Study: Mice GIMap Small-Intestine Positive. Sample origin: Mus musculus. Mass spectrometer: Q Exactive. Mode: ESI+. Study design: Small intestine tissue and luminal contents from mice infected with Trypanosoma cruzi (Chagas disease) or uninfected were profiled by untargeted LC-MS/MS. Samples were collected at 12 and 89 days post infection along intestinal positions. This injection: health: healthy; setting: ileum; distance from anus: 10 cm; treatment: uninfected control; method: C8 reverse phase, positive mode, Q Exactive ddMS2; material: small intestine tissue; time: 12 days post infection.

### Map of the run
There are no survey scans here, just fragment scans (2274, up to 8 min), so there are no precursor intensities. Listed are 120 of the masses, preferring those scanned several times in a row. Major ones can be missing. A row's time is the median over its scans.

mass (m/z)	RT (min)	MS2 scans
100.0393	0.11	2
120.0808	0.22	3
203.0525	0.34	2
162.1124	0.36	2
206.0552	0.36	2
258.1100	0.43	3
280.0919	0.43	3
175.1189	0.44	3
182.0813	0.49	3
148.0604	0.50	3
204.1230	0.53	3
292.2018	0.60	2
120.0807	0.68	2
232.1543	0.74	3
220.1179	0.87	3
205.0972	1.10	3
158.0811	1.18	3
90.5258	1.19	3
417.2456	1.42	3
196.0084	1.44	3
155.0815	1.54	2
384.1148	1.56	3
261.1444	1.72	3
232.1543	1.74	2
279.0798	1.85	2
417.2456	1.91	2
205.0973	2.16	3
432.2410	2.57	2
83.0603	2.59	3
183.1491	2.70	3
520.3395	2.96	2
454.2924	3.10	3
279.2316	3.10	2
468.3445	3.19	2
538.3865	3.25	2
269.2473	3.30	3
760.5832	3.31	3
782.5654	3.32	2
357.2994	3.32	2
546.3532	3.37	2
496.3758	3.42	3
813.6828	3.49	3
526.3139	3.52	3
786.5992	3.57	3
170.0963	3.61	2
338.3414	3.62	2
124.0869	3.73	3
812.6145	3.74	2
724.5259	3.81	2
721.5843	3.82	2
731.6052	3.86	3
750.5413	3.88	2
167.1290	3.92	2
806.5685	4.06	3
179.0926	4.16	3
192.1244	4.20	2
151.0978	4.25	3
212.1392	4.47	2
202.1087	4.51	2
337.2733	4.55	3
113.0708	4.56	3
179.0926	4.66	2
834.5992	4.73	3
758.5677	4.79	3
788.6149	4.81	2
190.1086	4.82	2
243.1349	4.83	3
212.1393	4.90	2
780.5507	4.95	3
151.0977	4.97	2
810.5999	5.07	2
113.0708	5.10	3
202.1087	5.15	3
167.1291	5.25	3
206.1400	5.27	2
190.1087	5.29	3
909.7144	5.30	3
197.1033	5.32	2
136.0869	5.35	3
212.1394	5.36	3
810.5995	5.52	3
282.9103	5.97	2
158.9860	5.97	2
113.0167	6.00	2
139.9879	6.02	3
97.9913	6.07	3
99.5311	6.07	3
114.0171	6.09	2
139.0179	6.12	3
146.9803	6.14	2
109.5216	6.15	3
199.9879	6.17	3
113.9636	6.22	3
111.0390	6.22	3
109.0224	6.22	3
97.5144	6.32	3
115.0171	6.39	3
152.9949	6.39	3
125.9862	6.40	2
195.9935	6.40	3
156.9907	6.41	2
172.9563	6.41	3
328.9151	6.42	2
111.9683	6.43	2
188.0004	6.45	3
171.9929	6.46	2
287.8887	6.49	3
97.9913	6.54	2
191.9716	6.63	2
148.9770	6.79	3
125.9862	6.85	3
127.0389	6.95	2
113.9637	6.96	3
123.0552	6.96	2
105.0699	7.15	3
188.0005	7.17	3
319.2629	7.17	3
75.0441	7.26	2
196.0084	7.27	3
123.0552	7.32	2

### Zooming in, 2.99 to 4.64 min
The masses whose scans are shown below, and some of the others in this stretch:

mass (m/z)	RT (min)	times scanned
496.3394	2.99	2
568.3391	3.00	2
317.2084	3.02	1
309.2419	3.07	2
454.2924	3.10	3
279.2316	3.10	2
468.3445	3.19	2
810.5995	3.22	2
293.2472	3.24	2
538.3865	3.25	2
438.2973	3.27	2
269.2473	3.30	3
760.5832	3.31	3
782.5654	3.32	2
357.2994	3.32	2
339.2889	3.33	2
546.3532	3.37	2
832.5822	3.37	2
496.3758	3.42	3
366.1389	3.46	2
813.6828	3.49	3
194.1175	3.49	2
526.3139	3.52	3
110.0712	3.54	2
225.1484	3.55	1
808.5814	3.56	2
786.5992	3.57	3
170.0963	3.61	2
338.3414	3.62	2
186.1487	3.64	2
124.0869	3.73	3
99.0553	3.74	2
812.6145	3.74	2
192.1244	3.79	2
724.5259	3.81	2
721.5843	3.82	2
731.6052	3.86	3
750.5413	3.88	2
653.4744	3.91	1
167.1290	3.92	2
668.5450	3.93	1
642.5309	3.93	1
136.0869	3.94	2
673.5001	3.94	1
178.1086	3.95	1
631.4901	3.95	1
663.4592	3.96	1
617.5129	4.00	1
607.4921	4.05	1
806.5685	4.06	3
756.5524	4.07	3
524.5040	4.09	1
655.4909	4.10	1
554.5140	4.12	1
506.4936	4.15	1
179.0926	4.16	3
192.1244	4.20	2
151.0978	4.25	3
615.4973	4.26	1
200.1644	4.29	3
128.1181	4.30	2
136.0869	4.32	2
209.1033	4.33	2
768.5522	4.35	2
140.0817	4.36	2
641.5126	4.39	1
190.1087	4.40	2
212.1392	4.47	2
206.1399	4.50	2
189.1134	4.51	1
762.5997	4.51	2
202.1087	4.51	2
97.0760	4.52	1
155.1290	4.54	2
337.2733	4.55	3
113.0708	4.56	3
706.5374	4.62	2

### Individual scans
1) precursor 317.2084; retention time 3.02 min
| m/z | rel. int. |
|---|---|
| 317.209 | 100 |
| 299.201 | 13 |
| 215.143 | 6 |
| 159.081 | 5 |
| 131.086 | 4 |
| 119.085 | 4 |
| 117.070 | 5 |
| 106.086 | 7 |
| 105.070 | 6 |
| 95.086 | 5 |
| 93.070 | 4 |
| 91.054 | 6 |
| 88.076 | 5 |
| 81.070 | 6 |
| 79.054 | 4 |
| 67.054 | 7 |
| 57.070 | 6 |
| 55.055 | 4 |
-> Fragments with one fitting formula: 119.085 C9H11+, 117.070 C9H9+, 106.086 C4H12NO2+, 105.070 C8H9+, 95.086 C7H11+, 93.070 C7H9+, 91.054 C7H7+, 88.076 C4H10NO+, 81.070 C6H9+, 79.054 C6H7+, 67.054 C5H7+, 57.070 C4H9+, 55.055 C4H7+. Often a marker: 91.054 (benzyl or tropylium); isomers are possible.

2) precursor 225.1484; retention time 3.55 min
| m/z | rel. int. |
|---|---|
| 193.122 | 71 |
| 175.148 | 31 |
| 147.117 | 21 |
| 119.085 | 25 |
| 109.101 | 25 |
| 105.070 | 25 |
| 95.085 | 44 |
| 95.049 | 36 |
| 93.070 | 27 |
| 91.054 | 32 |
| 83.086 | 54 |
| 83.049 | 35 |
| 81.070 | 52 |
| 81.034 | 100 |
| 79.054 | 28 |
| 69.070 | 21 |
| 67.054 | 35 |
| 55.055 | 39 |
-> Precursor loses CH4O to 193.122. Fragments with one fitting formula: 147.117 C11H15+, 119.085 C9H11+, 109.101 C8H13+, 105.070 C8H9+, 95.085 C7H11+, 95.049 C6H7O+, 93.070 C7H9+, 91.054 C7H7+, 83.086 C6H11+, 83.049 C5H7O+, 81.070 C6H9+, 81.034 C5H5O+, 79.054 C6H7+, 69.070 C5H9+, 67.054 C5H7+, 55.055 C4H7+. Often a marker: 91.054 (benzyl or tropylium); isomers are possible.

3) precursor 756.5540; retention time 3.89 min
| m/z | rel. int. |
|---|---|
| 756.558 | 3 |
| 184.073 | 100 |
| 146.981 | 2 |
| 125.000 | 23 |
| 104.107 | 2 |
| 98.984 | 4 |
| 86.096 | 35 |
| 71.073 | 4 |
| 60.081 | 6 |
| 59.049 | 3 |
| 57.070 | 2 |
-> [M+H]+ of PC 34:3, C42H78NO8P.
Annotated peaks: 60.081 C3H10N+ | 86.096 C5H12N+ | 98.984 H4O4P+ | 125.000 C2H6O4P+ | 184.073 C5H15NO4P+ | 756.558 precursor

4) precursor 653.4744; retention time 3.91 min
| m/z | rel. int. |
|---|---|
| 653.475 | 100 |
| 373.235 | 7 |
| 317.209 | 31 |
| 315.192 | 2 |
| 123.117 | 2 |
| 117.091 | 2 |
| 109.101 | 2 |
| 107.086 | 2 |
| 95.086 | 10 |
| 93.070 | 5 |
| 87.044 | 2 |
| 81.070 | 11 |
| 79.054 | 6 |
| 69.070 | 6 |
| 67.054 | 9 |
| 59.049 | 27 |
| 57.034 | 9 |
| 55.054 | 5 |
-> Best ion formula, uncertain: C39H66NaO6+.
Annotated peaks: 55.054 C4H7+ | 57.034 C3H5O+ | 59.049 C3H7O+ | 67.054 C5H7+ | 69.070 C5H9+ | 79.054 C6H7+ | 81.070 C6H9+ | 87.044 C4H7O2+ | 93.070 C7H9+ | 95.086 C7H11+ | 107.086 C8H11+ | 109.101 C8H13+ | 117.091 C6H13O2+ | 123.117 C9H15+ | 315.192 C18H28NaO3+ | 317.209 C18H30NaO3+ | 373.235 C21H34NaO4+ | 653.475 precursor

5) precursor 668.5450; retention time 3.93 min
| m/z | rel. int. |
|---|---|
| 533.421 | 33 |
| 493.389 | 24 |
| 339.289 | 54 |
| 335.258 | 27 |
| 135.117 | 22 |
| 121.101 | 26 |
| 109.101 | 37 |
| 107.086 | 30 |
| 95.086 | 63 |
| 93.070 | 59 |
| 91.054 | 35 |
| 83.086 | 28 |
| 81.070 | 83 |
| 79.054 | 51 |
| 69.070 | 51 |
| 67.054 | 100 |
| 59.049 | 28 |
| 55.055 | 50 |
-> Best ion formula, uncertain: C39H74NO7+.
Annotated peaks: 55.055 C4H7+ | 59.049 C3H7O+ | 67.054 C5H7+ | 69.070 C5H9+ | 79.054 C6H7+ | 81.070 C6H9+ | 83.086 C6H11+ | 91.054 C7H7+ | 93.070 C7H9+ | 95.086 C7H11+ | 107.086 C8H11+ | 109.101 C8H13+ | 121.101 C9H13+ | 135.117 C10H15+ | 335.258 C21H35O3+ | 339.289 C21H39O3+ | 493.389 C30H53O5+

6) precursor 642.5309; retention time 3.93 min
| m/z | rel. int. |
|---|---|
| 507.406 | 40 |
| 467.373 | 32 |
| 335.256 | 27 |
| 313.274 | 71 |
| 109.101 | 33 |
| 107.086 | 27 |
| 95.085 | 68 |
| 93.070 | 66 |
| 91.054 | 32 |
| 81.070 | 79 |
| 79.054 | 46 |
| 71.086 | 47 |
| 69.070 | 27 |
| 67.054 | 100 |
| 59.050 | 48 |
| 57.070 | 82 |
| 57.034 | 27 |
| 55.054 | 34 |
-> C37H72NO7+; most likely C37H68O7 as [M+NH4]+. No structure assigned. Another ion of the same compound would help confirm this.
Annotated peaks: 55.054 C4H7+ | 57.034 C3H5O+ | 57.070 C4H9+ | 59.050 C3H7O+ | 67.054 C5H7+ | 69.070 C5H9+ | 71.086 C5H11+ | 79.054 C6H7+ | 81.070 C6H9+ | 91.054 C7H7+ | 93.070 C7H9+ | 95.085 C7H11+ | 107.086 C8H11+ | 109.101 C8H13+ | 313.274 C19H37O3+ | 467.373 C28H51O5+

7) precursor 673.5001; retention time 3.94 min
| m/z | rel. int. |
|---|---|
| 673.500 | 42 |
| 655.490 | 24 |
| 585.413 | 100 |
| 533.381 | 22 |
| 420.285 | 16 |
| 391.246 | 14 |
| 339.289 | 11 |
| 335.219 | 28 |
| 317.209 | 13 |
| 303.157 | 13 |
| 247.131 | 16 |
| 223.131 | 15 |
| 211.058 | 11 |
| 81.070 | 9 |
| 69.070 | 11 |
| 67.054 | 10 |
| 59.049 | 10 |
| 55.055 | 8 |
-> Best ion formula, uncertain: C39H70NaO7+.
Annotated peaks: 55.055 C4H7+ | 59.049 C3H7O+ | 67.054 C5H7+ | 69.070 C5H9+ | 81.070 C6H9+ | 211.058 C8H12NaO5+ | 223.131 C11H20NaO3+ | 247.131 C13H20NaO3+ | 303.157 C16H24NaO4+ | 317.209 C18H30NaO3+ | 335.219 C18H32NaO4+ | 339.289 C21H39O3+ | 533.381 C30H54NaO6+ | 585.413 C34H58NaO6+ (C5H12O lost) | 655.490 C39H68NaO6+ (H2O lost) | 673.500 precursor

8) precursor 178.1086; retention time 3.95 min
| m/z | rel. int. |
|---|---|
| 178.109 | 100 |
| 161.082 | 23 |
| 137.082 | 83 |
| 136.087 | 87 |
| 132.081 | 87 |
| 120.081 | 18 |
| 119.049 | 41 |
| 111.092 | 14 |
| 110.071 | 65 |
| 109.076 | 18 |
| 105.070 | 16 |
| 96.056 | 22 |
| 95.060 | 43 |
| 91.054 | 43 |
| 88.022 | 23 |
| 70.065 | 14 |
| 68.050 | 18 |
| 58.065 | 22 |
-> Ion formula C8H12N5+; adduct and structure open.
Annotated peaks: 58.065 C3H8N+ | 68.050 C4H6N+ | 70.065 C4H8N+ | 95.060 C5H7N2+ (C3H5N3 lost) | 96.056 C4H6N3+ (C4H6N2 lost) | 109.076 C6H9N2+ (C2H3N3 lost) | 110.071 C5H8N3+ (C3H4N2 lost) | 111.092 C6H11N2+ (C2HN3 lost) | 136.087 C7H10N3+ (CH2N2 lost) | 137.082 C6H9N4+ (C2H3N lost) | 161.082 C8H9N4+ (NH3 lost) | 178.109 precursor

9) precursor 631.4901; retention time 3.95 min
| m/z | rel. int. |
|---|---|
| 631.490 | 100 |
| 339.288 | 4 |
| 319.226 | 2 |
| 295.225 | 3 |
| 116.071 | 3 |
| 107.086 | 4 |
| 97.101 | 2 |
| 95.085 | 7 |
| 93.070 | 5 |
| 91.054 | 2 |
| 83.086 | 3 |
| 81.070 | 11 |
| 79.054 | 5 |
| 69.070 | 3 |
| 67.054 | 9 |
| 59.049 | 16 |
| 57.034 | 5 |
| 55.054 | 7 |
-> Best ion formula, uncertain: C39H67O6+.
Annotated peaks: 55.054 C4H7+ | 57.034 C3H5O+ | 59.049 C3H7O+ | 67.054 C5H7+ | 69.070 C5H9+ | 79.054 C6H7+ | 81.070 C6H9+ | 83.086 C6H11+ | 91.054 C7H7+ | 93.070 C7H9+ | 95.085 C7H11+ | 97.101 C7H13+ | 107.086 C8H11+ | 319.226 C20H31O3+ | 339.288 C21H39O3+ | 631.490 precursor

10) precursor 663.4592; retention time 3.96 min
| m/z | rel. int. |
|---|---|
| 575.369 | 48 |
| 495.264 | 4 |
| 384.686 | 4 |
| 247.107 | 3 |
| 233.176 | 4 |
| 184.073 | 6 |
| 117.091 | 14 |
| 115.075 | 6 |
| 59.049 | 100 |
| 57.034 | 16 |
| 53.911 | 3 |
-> Comes out with scan 6, and the two masses fit one molecule, C37H68O7, as [M+NH4]+ there and [M+K]+ here. Going by this scan only: Fragments with one fitting formula: 117.091 C6H13O2+, 115.075 C6H11O2+, 59.049 C3H7O+, 57.034 C3H5O+.

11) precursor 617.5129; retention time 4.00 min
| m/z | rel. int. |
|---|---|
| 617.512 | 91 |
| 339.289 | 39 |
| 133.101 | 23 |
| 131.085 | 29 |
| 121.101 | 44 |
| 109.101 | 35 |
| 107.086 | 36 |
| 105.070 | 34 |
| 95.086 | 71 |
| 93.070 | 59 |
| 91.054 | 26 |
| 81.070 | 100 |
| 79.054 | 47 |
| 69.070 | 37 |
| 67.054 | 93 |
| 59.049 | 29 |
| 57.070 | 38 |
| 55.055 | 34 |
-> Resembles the [M+H]+ spectrum of DG 36:2 (m/z 621.5453); the precursor differs by -H4. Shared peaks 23, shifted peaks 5. Likely C39H68O5, observed as [M+H]+. Most simply four fewer hydrogens (two more double bonds or rings), position undetermined. The link is tentative.
Annotated peaks: 55.055 C4H7+ | 57.070 C4H9+ | 67.054 C5H7+ | 69.070 C5H9+ | 79.054 C6H7+ | 81.070 C6H9+ | 91.054 C7H7+ | 93.070 C7H9+ | 95.086 C7H11+ | 105.070 C8H9+ | 107.086 C8H11+ | 109.101 C8H13+ | 121.101 C9H13+ | 131.085 C10H11+ | 133.101 C10H13+ | 617.512 precursor

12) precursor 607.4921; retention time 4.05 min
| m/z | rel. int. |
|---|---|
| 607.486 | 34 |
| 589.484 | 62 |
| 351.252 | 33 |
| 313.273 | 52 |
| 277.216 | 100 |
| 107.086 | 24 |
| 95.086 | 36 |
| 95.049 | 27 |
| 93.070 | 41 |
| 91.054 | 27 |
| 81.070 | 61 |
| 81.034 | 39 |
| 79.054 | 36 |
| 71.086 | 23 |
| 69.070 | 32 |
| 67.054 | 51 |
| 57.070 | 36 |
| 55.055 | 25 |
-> Best ion formula, uncertain: C37H67O6+.
Annotated peaks: 55.055 C4H7+ | 57.070 C4H9+ | 67.054 C5H7+ | 69.070 C5H9+ | 71.086 C5H11+ | 79.054 C6H7+ | 81.034 C5H5O+ | 81.070 C6H9+ | 91.054 C7H7+ | 93.070 C7H9+ | 95.049 C6H7O+ | 95.086 C7H11+ | 107.086 C8H11+ | 277.216 C18H29O2+ | 313.273 C19H37O3+ | 351.252 C21H35O4+ | 589.484 C37H65O5+ (H2O lost) | 607.486 precursor

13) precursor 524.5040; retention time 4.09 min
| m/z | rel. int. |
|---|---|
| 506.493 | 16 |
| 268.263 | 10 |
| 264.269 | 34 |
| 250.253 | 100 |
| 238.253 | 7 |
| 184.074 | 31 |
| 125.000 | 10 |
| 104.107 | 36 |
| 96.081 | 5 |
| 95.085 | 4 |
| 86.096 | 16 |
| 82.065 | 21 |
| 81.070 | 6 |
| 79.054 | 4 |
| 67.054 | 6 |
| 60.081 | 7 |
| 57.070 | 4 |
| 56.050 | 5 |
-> C33H66NO3+ fits the precursor's mass; [M+H]+ of C33H65NO3. Structure not assigned.
Annotated peaks: 56.050 C3H6N+ | 57.070 C4H9+ | 60.081 C3H10N+ | 67.054 C5H7+ | 81.070 C6H9+ | 82.065 C5H8N+ | 86.096 C5H12N+ | 95.085 C7H11+ | 96.081 C6H10N+ | 104.107 C5H14NO+ | 238.253 C16H32N+ | 250.253 C17H32N+ | 264.269 C18H34N+ | 268.263 C17H34NO+ | 506.493 C33H64NO2+ (H2O lost)

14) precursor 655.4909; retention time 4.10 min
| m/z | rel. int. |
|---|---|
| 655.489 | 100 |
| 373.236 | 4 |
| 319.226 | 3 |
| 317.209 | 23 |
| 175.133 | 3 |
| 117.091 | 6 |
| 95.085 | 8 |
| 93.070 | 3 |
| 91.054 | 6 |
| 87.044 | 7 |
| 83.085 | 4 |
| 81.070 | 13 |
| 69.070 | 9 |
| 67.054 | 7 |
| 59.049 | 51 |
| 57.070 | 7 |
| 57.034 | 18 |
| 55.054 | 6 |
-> Best ion formula, uncertain: C39H68NaO6+.
Annotated peaks: 55.054 C4H7+ | 57.034 C3H5O+ | 57.070 C4H9+ | 59.049 C3H7O+ | 67.054 C5H7+ | 69.070 C5H9+ | 81.070 C6H9+ | 83.085 C6H11+ | 87.044 C4H7O2+ | 91.054 C7H7+ | 93.070 C7H9+ | 95.085 C7H11+ | 117.091 C6H13O2+ | 175.133 C9H19O3+ | 317.209 C18H30NaO3+ | 319.226 C20H31O3+ | 655.489 precursor

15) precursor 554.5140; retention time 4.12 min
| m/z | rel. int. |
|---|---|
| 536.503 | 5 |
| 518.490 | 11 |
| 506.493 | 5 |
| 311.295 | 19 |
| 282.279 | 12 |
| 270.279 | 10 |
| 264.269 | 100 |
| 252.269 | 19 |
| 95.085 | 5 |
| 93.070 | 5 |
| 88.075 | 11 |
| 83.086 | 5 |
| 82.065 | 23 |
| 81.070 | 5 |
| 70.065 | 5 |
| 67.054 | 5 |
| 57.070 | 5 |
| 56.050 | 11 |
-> C34H68NO4+; most likely C34H67NO4 as [M+H]+. No structure assigned. Class: Sphingolipids.
Annotated peaks: 56.050 C3H6N+ | 57.070 C4H9+ | 67.054 C5H7+ | 70.065 C4H8N+ | 81.070 C6H9+ | 82.065 C5H8N+ | 83.086 C6H11+ | 88.075 C4H10NO+ | 93.070 C7H9+ | 95.085 C7H11+ | 252.269 C17H34N+ | 264.269 C18H34N+ | 270.279 C17H36NO+ | 282.279 C18H36NO+ | 311.295 C20H39O2+ | 506.493 C33H64NO2+ (CH4O2 lost) | 536.503 C34H66NO3+ (H2O lost)

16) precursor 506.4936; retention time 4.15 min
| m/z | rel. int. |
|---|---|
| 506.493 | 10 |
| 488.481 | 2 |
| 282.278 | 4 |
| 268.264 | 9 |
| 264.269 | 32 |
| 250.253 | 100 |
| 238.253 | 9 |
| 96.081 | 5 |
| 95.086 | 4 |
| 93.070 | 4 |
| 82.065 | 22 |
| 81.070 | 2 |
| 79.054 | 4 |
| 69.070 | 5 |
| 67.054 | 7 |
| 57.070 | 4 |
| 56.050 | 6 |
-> Appears at about the same time as scan 13, and the two masses fit one molecule, C33H65NO3, as [M+H]+ there and [M+H-H2O]+ here. That would make the ion C33H64NO2+.
Annotated peaks: 56.050 C3H6N+ | 57.070 C4H9+ | 67.054 C5H7+ | 69.070 C5H9+ | 79.054 C6H7+ | 82.065 C5H8N+ | 95.086 C7H11+ | 96.081 C6H10N+ | 238.253 C16H32N+ | 250.253 C17H32N+ | 264.269 C18H34N+ | 268.264 C17H34NO+ | 282.278 C18H36NO+ | 506.493 precursor

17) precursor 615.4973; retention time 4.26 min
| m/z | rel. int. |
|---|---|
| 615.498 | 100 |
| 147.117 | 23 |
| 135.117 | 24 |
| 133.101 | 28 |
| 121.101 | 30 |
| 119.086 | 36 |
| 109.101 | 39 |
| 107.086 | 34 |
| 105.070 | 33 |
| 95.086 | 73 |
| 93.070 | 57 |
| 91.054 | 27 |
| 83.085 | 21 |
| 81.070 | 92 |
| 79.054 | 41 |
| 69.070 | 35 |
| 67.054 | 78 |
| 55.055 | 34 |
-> C39H67O5+; most likely C39H66O5 as [M+H]+. No structure assigned. Class: Glycerolipids.
Annotated peaks: 55.055 C4H7+ | 67.054 C5H7+ | 69.070 C5H9+ | 79.054 C6H7+ | 81.070 C6H9+ | 83.085 C6H11+ | 91.054 C7H7+ | 93.070 C7H9+ | 95.086 C7H11+ | 105.070 C8H9+ | 107.086 C8H11+ | 109.101 C8H13+ | 119.086 C9H11+ | 121.101 C9H13+ | 133.101 C10H13+ | 135.117 C10H15+ | 147.117 C11H15+ | 615.498 precursor

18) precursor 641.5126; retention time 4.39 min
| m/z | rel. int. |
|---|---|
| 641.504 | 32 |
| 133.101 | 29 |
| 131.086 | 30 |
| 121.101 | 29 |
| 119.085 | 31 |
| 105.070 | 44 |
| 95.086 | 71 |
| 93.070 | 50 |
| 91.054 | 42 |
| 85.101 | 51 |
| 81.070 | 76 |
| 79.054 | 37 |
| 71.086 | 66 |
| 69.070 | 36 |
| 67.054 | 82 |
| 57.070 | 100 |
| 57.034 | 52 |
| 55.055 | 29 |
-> C39H70NaO5+; most likely C39H70O5 as [M+Na]+. No structure assigned. Class: Glycerolipids.
Annotated peaks: 55.055 C4H7+ | 57.034 C3H5O+ | 57.070 C4H9+ | 67.054 C5H7+ | 69.070 C5H9+ | 71.086 C5H11+ | 79.054 C6H7+ | 81.070 C6H9+ | 85.101 C6H13+ | 91.054 C7H7+ | 93.070 C7H9+ | 95.086 C7H11+ | 105.070 C8H9+ | 119.085 C9H11+ | 121.101 C9H13+ | 131.086 C10H11+ | 133.101 C10H13+

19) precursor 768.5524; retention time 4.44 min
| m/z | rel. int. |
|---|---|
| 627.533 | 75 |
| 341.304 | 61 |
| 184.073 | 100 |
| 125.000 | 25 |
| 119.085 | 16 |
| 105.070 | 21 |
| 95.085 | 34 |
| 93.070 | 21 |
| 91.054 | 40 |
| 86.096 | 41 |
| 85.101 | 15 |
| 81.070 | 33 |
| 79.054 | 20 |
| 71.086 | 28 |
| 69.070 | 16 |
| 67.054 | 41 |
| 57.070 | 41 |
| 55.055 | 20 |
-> Ion formula C43H79NO8P+; adduct and structure open. Class: Glycerophospholipids.
Annotated peaks: 55.055 C4H7+ | 57.070 C4H9+ | 67.054 C5H7+ | 69.070 C5H9+ | 71.086 C5H11+ | 79.054 C6H7+ | 81.070 C6H9+ | 85.101 C6H13+ | 86.096 C5H12N+ | 91.054 C7H7+ | 93.070 C7H9+ | 95.085 C7H11+ | 105.070 C8H9+ | 119.085 C9H11+ | 125.000 C2H6O4P+ | 184.073 C5H15NO4P+ | 341.304 C21H41O3+ | 627.533 C41H71O4+

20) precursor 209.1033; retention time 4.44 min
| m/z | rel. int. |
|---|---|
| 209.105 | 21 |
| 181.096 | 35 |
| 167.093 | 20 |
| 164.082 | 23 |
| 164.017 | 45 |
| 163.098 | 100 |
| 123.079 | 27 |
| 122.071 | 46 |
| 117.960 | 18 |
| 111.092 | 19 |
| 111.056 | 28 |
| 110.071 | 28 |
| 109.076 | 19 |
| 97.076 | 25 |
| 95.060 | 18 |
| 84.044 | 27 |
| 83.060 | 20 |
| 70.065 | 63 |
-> Ion formula C9H13N4O2+; adduct and structure open. Class: Carboxylic acids and derivatives.
Possible structures for C9H14N4O3 [M+H-H2O]+ (probability): Carnosine, NCCC(=O)NC(Cc1cnc[nH]1)C(=O)O 22% | other 78%
Annotated peaks: 70.065 C4H8N+ | 83.060 C4H7N2+ | 84.044 C4H6NO+ | 95.060 C5H7N2+ | 97.076 C5H9N2+ | 109.076 C6H9N2+ | 110.071 C5H8N3+ (C4H5NO2 lost) | 111.056 C5H7N2O+ (C4H6N2O lost) | 111.092 C6H11N2+ (C3H2N2O2 lost) | 122.071 C6H8N3+ (C3H5NO2 lost) | 123.079 C6H9N3+• | 163.098 C8H11N4+ (CH2O2 lost) | 164.082 C8H10N3O+ (CH3NO lost) | 167.093 C7H11N4O+ (C2H2O lost) | 209.105 precursor

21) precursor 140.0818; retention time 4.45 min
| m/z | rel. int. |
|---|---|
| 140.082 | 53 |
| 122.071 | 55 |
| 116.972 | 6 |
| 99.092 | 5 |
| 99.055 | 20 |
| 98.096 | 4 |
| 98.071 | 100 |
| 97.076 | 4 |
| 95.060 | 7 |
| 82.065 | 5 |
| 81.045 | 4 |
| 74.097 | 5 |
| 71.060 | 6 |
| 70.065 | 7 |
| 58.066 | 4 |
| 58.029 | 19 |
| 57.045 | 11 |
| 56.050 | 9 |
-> C6H10N3O+; most likely C6H9N3O as [M+H]+. No structure assigned.
Annotated peaks: 56.050 C3H6N+ (C3H4N2O lost) | 57.045 C2H5N2+ (C4H5NO lost) | 58.029 C2H4NO+ (C4H6N2 lost) | 70.065 C4H8N+ (C2H2N2O lost) | 71.060 C3H7N2+ (C3H3NO lost) | 82.065 C5H8N+ (CH2N2O lost) | 95.060 C5H7N2+ (CH3NO lost) | 97.076 C5H9N2+ (HNCO lost) | 98.071 C4H8N3+ (C2H2O lost) | 99.055 C4H7N2O+ (C2H3N lost) | 122.071 C6H8N3+ (H2O lost) | 140.082 precursor

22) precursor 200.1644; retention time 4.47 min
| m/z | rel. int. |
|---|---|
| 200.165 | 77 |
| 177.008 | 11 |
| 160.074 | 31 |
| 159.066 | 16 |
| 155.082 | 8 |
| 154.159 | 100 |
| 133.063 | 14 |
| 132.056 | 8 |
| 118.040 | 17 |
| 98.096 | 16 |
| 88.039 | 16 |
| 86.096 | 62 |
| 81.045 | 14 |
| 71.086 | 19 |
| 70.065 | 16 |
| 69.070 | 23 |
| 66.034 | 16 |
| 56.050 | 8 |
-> Ion formula C11H22NO2+; adduct and structure open. Class: Carboxylic acids and derivatives.
Annotated peaks: 56.050 C3H6N+ | 66.034 C4H4N+ | 69.070 C5H9+ | 70.065 C4H8N+ | 71.086 C5H11+ | 86.096 C5H12N+ | 88.039 C3H6NO2+ | 98.096 C6H12N+ | 154.159 C10H20N+ (CH2O2 lost) | 200.165 precursor

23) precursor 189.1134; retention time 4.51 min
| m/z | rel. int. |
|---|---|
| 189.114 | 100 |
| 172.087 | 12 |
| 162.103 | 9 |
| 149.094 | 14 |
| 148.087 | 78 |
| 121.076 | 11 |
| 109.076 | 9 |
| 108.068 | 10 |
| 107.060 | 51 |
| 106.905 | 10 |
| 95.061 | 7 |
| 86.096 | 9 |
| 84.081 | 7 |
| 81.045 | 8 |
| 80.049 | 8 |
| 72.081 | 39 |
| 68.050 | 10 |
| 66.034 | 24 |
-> Ion formula C10H13N4+; adduct and structure open. May be an in-source fragment.
Annotated peaks: 66.034 C4H4N+ | 68.050 C4H6N+ | 72.081 C4H10N+ | 80.049 C5H6N+ | 81.045 C4H5N2+ | 84.081 C5H10N+ | 95.061 C5H7N2+ (C5H6N2 lost) | 107.060 C6H7N2+ (C4H6N2 lost) | 108.068 C6H8N2+• | 109.076 C6H9N2+ (C4H4N2 lost) | 121.076 C7H9N2+ (C3H4N2 lost) | 148.087 C8H10N3+ (C2H3N lost) | 149.094 C8H11N3+• | 162.103 C9H12N3+ (HCN lost) | 172.087 C10H10N3+ (NH3 lost) | 189.114 precursor

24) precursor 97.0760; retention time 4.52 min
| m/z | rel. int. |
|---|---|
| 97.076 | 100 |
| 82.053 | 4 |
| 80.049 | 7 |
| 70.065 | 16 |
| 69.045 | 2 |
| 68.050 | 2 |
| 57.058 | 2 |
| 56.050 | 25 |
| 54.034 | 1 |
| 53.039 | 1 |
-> Ion formula C5H9N2+; adduct and structure open.
Annotated peaks: 54.034 C3H4N+ (C2H5N lost) | 56.050 C3H6N+ (C2H3N lost) | 68.050 C4H6N+ (CH3N lost) | 69.045 C3H5N2+ (C2H4 lost) | 70.065 C4H8N+ (HCN lost) | 80.049 C5H6N+ (NH3 lost) | 97.076 precursor

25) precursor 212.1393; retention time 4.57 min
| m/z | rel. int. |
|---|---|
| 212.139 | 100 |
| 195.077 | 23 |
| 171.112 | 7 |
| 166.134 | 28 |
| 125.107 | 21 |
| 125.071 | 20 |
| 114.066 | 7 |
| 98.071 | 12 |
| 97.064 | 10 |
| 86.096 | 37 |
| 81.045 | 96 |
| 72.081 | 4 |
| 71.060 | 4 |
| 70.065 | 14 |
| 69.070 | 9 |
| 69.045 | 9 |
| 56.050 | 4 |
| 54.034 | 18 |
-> C10H18N3O2+; most likely C10H17N3O2 as [M+H]+. No structure assigned. Class: Carboxylic acids and derivatives.
Annotated peaks: 54.034 C3H4N+ | 56.050 C3H6N+ | 69.045 C3H5N2+ | 69.070 C5H9+ | 70.065 C4H8N+ | 71.060 C3H7N2+ | 72.081 C4H10N+ | 81.045 C4H5N2+ | 86.096 C5H12N+ | 97.064 C6H9O+ | 98.071 C4H8N3+ | 114.066 C4H8N3O+ (C6H10O lost) | 125.071 C6H9N2O+ (C4H9NO lost) | 125.107 C7H13N2+ (C3H5NO2 lost) | 166.134 C9H16N3+ (CH2O2 lost) | 171.112 C8H15N2O2+ (C2H3N lost) | 212.139 precursor

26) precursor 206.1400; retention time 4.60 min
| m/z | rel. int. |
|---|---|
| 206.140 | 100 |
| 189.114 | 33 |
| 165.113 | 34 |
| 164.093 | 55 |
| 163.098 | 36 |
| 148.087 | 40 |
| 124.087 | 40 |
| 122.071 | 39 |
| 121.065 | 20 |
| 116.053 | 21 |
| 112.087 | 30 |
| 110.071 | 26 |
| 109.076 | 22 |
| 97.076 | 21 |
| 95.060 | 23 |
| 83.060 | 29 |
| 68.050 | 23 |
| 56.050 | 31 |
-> Best ion formula, uncertain: C10H16N5+.
Annotated peaks: 56.050 C3H6N+ | 68.050 C4H6N+ | 83.060 C4H7N2+ | 95.060 C5H7N2+ | 97.076 C5H9N2+ | 109.076 C6H9N2+ (C4H7N3 lost) | 110.071 C5H8N3+ (C5H8N2 lost) | 112.087 C5H10N3+ (C5H6N2 lost) | 122.071 C6H8N3+ (C4H8N2 lost) | 124.087 C6H10N3+ (C4H6N2 lost) | 148.087 C8H10N3+ (C2H6N2 lost) | 163.098 C8H11N4+ (C2H5N lost) | 164.093 C7H10N5+ (C3H6 lost) | 165.113 C8H13N4+ (C2H3N lost) | 189.114 C10H13N4+ (NH3 lost) | 206.140 precursor

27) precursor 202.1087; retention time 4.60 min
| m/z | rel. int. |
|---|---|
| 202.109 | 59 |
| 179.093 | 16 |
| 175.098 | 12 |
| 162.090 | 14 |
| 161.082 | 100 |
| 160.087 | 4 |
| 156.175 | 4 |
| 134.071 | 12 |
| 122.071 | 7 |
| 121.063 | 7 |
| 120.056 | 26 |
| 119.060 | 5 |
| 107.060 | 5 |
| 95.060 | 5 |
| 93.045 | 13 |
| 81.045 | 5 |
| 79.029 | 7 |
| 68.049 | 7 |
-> Ion formula C10H12N5+; adduct and structure open.
Annotated peaks: 68.049 C4H6N+ | 79.029 C4H3N2+ | 81.045 C4H5N2+ | 93.045 C5H5N2+ | 95.060 C5H7N2+ | 107.060 C6H7N2+ (C4H5N3 lost) | 119.060 C7H7N2+ (C3H5N3 lost) | 120.056 C6H6N3+ (C4H6N2 lost) | 122.071 C6H8N3+ (C4H4N2 lost) | 134.071 C7H8N3+ (C3H4N2 lost) | 160.087 C9H10N3+ (CH2N2 lost) | 161.082 C8H9N4+ (C2H3N lost) | 162.090 C8H10N4+• | 175.098 C9H11N4+ (HCN lost) | 202.109 precursor

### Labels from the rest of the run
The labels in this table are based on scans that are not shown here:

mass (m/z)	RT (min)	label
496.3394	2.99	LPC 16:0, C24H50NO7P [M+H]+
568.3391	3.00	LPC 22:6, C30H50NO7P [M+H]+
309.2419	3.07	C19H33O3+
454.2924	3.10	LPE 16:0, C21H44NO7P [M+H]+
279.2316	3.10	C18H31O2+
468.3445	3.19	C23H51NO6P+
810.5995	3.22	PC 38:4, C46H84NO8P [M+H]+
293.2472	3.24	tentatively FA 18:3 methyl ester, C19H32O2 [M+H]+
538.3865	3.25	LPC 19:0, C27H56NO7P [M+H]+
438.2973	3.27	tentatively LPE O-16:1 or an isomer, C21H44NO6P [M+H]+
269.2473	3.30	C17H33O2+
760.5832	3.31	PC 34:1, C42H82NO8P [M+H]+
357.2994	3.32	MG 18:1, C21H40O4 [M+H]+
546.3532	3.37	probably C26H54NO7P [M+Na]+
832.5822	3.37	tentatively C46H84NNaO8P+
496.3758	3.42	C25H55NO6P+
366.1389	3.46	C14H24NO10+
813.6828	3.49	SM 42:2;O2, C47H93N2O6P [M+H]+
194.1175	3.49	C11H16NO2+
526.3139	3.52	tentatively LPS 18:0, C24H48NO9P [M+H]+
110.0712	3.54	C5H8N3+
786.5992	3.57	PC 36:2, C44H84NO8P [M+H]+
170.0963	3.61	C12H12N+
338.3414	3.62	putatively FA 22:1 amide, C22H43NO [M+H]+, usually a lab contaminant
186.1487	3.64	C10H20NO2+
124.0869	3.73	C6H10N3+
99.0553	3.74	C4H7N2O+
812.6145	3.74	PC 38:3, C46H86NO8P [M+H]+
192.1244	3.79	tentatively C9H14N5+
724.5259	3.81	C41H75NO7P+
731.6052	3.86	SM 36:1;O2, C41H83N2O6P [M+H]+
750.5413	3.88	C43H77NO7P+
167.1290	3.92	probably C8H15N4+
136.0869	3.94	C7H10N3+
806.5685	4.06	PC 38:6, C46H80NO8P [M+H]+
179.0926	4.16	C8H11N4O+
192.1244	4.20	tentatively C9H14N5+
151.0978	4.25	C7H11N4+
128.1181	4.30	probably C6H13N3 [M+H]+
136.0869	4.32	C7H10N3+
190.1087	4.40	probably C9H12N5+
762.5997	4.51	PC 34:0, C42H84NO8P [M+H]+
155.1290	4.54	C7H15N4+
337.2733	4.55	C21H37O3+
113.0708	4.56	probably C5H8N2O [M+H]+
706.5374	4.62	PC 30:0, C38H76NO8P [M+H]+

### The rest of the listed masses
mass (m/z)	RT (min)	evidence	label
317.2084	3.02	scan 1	unassigned
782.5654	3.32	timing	probably [M+Na]+ of the molecule that gives 760.5832 (PC 34:1)
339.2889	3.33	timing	probably [M+H-H2O]+ of the molecule that gives 357.2994 (MG 18:1)
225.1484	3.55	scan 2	unassigned
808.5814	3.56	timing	probably [M+Na]+ of the molecule that gives 786.5992 (PC 36:2)
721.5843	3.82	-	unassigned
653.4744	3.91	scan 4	tentatively C39H66NaO6+
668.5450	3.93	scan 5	tentatively C39H74NO7+
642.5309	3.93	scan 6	probably C37H68O7 [M+NH4]+
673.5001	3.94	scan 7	tentatively C39H70NaO7+
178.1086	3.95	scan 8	C8H12N5+
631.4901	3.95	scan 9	tentatively C39H67O6+
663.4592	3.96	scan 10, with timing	probably [M+K]+ of the molecule that gives 642.5309 (C37H68O7)
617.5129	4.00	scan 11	probably C39H68O5 [M+H]+
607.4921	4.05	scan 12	tentatively C37H67O6+
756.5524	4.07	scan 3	PC 34:3, C42H78NO8P [M+H]+
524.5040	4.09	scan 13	probably C33H65NO3 [M+H]+
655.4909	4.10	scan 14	tentatively C39H68NaO6+
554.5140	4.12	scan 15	probably C34H67NO4 [M+H]+
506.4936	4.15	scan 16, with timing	probably [M+H-H2O]+ of the molecule that gives 524.5040 (C33H65NO3)
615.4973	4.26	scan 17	probably C39H66O5 [M+H]+
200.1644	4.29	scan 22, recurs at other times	C11H22NO2+ (perhaps background, or a peak's tail)
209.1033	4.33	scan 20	C9H13N4O2+
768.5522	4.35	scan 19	C43H79NO8P+
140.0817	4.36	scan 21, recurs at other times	probably C6H9N3O [M+H]+ (perhaps background, or a peak's tail)
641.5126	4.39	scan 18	probably C39H70O5 [M+Na]+
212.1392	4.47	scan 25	probably C10H17N3O2 [M+H]+
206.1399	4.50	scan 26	tentatively C10H16N5+
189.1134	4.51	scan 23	probably C10H13N4+
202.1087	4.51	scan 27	C10H12N5+
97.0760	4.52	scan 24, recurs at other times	C5H9N2+ (perhaps background, or a peak's tail)

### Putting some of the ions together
- At 3.31 min, 2 masses probably come from one molecule, PC 34:1 (C42H82NO8P): 760.5832 [M+H]+ and 782.5654 [M+Na]+.
- At 3.32 min, 2 masses probably come from one molecule, MG 18:1 (C21H40O4): 357.2994 [M+H]+ and 339.2889 [M+H-H2O]+.
- At 3.57 min, 2 masses probably come from one molecule, PC 36:2 (C44H84NO8P): 786.5992 [M+H]+ and 808.5814 [M+Na]+.
- At 3.93 min, 2 masses probably come from one molecule, C37H68O7: 642.5309 [M+NH4]+ and 663.4592 [M+K]+.
- At 4.09 min, 2 masses probably come from one molecule, C33H65NO3: 524.5040 [M+H]+ and 506.4936 [M+H-H2O]+.